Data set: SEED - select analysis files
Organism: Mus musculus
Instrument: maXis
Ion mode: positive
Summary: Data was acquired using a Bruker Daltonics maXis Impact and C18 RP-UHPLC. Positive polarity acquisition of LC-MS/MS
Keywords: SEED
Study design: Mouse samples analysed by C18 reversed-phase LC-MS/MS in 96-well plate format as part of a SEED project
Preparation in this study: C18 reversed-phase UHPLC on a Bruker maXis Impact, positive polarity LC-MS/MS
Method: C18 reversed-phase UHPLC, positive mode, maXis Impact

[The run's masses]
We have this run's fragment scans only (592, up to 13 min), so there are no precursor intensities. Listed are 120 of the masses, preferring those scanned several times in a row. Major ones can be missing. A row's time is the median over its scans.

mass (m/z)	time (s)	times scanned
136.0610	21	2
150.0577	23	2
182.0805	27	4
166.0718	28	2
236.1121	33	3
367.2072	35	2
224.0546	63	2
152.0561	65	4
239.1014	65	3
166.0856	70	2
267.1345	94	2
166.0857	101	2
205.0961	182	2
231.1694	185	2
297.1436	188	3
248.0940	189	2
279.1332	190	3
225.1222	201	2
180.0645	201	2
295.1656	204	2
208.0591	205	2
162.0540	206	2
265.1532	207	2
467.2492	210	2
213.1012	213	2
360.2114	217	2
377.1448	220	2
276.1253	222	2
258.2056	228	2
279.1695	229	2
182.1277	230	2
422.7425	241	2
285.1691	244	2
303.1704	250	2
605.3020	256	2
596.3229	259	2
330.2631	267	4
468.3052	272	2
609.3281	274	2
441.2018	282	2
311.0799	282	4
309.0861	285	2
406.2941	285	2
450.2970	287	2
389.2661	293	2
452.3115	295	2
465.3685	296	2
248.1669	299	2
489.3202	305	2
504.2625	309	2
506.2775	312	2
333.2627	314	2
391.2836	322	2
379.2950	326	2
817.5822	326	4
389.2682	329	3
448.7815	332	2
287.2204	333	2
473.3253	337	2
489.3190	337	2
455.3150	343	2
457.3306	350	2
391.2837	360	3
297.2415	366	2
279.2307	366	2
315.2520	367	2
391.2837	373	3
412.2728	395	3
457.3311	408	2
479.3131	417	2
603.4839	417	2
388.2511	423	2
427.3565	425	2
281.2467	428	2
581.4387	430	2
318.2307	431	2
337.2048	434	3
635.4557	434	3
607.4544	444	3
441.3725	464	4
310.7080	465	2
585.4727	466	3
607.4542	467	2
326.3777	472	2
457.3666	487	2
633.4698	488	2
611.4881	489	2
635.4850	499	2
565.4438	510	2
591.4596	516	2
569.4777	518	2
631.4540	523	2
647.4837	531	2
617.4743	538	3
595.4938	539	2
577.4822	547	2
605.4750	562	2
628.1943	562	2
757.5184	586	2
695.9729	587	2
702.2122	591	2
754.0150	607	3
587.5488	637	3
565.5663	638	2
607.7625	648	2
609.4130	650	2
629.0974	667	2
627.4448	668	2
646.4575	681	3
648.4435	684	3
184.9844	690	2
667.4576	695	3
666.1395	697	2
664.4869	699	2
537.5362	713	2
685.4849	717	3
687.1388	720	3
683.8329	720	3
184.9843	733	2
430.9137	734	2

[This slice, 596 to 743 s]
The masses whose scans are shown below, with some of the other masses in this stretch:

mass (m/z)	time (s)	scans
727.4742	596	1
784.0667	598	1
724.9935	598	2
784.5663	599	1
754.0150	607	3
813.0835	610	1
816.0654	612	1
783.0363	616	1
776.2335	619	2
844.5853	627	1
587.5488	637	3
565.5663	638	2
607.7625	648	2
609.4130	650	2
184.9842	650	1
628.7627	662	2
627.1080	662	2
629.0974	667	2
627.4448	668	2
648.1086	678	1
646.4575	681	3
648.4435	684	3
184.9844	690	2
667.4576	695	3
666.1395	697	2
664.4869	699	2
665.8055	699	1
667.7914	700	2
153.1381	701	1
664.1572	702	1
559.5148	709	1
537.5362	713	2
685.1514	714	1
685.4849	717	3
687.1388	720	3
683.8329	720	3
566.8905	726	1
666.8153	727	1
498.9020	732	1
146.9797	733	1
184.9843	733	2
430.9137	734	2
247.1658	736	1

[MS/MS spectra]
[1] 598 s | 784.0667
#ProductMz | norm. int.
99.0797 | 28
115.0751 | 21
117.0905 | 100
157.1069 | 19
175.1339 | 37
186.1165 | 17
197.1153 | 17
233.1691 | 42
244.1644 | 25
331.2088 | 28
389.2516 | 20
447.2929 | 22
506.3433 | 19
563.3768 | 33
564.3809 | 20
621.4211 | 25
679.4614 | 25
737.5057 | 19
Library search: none. No confident formula. Fragments with one fitting formula: 157.1069 C6H13N4O+, 117.0905 C6H13O2+, 115.0751 C6H11O2+.

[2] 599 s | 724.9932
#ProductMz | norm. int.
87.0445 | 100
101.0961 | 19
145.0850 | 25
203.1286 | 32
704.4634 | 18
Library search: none. No confident formula. Fragments with one fitting formula: 101.0961 C6H13O+, 87.0445 C4H7O2+.

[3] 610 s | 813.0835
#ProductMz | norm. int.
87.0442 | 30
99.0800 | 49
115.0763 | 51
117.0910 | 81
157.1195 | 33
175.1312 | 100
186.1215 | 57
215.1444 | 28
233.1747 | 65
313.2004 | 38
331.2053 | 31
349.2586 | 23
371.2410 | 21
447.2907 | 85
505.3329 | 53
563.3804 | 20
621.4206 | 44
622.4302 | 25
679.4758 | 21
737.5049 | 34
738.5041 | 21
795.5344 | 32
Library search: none. No confident formula. Fragments with one fitting formula: 117.0910 C6H13O2+, 99.0800 C6H11O+, 87.0442 C4H7O2+.

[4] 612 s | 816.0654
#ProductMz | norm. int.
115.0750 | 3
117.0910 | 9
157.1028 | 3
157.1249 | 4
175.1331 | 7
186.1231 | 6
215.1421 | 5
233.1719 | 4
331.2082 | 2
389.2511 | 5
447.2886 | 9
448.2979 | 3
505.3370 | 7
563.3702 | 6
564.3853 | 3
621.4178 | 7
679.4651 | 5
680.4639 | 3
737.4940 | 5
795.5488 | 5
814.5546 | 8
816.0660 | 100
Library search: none. No confident formula. Fragments with one fitting formula: 117.0910 C6H13O2+, 115.0750 C6H11O2+.

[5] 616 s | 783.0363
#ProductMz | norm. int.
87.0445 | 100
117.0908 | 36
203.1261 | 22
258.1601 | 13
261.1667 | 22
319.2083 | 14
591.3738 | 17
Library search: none. No confident formula. Fragments with one fitting formula: 117.0908 C6H13O2+, 87.0445 C4H7O2+.

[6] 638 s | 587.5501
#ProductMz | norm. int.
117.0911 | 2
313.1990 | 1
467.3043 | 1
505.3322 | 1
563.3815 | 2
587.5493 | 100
Composition C36H72N2NaO2+; not identified further. This ion alone may not settle the call.

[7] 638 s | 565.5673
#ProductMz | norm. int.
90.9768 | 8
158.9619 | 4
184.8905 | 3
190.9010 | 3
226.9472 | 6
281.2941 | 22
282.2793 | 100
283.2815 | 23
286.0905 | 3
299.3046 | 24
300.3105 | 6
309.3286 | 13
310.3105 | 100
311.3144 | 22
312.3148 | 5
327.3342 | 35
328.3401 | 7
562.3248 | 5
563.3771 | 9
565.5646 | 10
[M+H]+ of C36H72N2O2; probably N-[2-(hexadecanoylamino)ethyl]octadecanamide, CCCCCCCCCCCCCCCCCC(=O)NCCNC(=O)CCCCCCCCCCCCCCC or a near isomer. Likely class: Fatty Acyls.
Peak assignments: 565.5646 precursor; 327.3342 C20H43N2O+; 310.3105 C20H40NO+; 299.3046 C18H39N2O+; 282.2793 C18H36NO+; 281.2941 C18H37N2+

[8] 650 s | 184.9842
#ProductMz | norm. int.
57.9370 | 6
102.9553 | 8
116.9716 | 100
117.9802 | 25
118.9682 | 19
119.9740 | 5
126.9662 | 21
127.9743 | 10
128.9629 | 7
Reads as inorganic or metal-containing ion.

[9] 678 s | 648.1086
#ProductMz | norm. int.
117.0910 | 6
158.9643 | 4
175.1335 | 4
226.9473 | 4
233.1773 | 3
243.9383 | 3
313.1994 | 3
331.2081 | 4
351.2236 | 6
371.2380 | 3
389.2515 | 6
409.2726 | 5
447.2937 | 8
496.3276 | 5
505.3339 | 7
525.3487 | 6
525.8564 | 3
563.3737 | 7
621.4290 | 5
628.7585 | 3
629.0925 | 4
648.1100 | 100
Reads as inorganic or metal-containing ion. A better scan would help confirm this.

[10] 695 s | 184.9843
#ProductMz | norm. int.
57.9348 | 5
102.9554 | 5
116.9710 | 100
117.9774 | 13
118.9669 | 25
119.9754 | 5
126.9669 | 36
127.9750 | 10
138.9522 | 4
Reads as inorganic or metal-containing ion.

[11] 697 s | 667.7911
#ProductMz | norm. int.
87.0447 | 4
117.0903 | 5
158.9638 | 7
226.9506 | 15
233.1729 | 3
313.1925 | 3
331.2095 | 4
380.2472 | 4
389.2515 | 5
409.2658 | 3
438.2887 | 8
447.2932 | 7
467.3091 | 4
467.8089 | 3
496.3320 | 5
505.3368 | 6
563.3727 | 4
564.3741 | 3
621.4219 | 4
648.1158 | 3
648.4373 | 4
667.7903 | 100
Reads as inorganic or metal-containing ion. A better scan would help confirm this.

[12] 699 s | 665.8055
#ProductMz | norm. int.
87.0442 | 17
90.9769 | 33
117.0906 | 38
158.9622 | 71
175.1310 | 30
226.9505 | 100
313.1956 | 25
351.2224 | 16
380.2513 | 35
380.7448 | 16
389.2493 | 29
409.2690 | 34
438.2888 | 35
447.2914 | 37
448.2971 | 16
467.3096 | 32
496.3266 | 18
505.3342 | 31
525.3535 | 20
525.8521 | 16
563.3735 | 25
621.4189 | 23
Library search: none. No confident formula. Fragments with one fitting formula: 117.0906 C6H13O2+, 87.0442 C4H7O2+.

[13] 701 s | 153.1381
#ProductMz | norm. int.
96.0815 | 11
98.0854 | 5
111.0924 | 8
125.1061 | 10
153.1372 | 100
Composition C9H17N2+; not identified further. A better scan would help confirm this.

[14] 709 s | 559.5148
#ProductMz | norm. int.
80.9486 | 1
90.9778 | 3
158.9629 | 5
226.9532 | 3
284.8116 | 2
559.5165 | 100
Reads as inorganic or metal-containing ion.

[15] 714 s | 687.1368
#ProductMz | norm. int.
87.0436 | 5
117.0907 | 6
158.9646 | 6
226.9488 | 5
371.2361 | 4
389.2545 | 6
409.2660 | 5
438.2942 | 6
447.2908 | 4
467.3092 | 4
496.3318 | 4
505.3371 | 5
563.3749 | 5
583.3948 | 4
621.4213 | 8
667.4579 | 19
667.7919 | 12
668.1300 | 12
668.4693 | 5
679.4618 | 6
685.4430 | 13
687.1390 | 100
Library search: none. No confident formula. Fragments with one fitting formula: 117.0907 C6H13O2+, 87.0436 C4H7O2+.

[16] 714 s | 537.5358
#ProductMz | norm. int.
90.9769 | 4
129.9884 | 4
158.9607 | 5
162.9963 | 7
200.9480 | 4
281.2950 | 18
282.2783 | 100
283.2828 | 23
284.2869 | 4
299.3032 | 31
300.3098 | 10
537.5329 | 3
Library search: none. Ranked ion formulas (unconfirmed): C34H69N2O2+ 0.26.

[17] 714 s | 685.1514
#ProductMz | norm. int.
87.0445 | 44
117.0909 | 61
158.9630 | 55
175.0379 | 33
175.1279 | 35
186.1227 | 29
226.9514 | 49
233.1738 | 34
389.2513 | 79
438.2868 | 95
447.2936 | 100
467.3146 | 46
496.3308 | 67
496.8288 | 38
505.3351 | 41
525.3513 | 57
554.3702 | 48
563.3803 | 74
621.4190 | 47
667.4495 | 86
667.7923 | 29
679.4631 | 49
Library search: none. No confident formula. Fragments with one fitting formula: 117.0909 C6H13O2+, 87.0445 C4H7O2+.

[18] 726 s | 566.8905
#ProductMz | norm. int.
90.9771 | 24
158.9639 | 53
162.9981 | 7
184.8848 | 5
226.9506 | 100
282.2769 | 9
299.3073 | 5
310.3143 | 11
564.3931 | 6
Reads as salt cluster ion.

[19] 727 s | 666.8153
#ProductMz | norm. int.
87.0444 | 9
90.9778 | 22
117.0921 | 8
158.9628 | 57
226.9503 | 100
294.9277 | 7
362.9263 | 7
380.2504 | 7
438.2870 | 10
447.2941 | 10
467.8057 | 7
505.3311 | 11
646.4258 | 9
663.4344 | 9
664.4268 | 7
Reads as inorganic or metal-containing ion.

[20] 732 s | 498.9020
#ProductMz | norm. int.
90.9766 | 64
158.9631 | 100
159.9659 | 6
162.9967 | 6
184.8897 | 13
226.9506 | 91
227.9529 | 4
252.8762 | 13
Reads as salt cluster ion.

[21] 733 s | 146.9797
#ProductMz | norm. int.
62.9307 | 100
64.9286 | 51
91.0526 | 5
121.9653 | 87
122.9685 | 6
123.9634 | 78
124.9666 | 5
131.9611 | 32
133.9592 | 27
Reads as inorganic or metal-containing ion.

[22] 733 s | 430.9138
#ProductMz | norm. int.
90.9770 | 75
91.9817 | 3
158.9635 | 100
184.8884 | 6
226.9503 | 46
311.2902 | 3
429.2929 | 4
Reads as salt cluster ion.

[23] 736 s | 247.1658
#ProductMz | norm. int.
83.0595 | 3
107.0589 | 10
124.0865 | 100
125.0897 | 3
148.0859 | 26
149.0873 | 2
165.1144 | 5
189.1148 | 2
Ion formula probably C12H19N6+.
Peak assignments: 148.0859 C8H10N3+ (C4H9N3 lost); 124.0865 C6H10N3+

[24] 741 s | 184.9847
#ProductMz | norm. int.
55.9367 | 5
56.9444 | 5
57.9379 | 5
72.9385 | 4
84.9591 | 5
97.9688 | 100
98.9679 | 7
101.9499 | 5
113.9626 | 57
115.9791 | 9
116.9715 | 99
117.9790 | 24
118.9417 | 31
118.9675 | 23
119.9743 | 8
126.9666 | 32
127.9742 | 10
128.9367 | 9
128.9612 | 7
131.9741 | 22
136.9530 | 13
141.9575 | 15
Reads as inorganic or metal-containing ion.

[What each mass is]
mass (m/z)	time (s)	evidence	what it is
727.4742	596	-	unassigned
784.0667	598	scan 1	unassigned
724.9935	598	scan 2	unassigned
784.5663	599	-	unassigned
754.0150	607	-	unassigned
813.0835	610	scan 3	unassigned
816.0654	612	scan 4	unassigned
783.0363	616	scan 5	unassigned
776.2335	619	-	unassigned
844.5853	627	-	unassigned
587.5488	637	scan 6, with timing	probably [M+Na]+ of the molecule that gives 565.5663 (likely N-[2-(hexadecanoylamino)ethyl]octadecanamide or an isomer), usually a lab contaminant
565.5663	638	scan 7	likely N-[2-(hexadecanoylamino)ethyl]octadecanamide or an isomer, C36H72N2O2 [M+H]+, usually a lab contaminant
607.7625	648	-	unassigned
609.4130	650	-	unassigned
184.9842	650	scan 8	probably an inorganic or metal-containing ion
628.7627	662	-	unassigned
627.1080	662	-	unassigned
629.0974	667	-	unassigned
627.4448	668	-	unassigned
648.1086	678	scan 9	probably an inorganic or metal-containing ion
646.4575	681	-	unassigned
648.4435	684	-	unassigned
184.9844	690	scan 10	probably an inorganic or metal-containing ion
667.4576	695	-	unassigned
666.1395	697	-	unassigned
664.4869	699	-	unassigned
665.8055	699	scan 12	unassigned
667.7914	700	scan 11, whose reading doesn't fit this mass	unassigned
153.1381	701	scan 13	probably C9H17N2+
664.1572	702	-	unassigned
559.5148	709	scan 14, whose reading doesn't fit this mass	unassigned
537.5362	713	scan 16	unassigned
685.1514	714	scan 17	unassigned
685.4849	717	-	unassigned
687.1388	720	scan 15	unassigned
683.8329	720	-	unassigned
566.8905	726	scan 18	probably a salt cluster ion
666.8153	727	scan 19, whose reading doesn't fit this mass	unassigned
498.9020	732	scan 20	probably a salt cluster ion
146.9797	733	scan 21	probably an inorganic or metal-containing ion
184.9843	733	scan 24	probably an inorganic or metal-containing ion
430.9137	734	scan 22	probably a salt cluster ion
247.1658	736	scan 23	tentatively C12H19N6+

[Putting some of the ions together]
- At 638 s, 2 masses probably come from one molecule, likely N-[2-(hexadecanoylamino)ethyl]octadecanamide or an isomer (C36H72N2O2), usually a lab contaminant: 565.5663 [M+H]+ and 587.5488 [M+Na]+.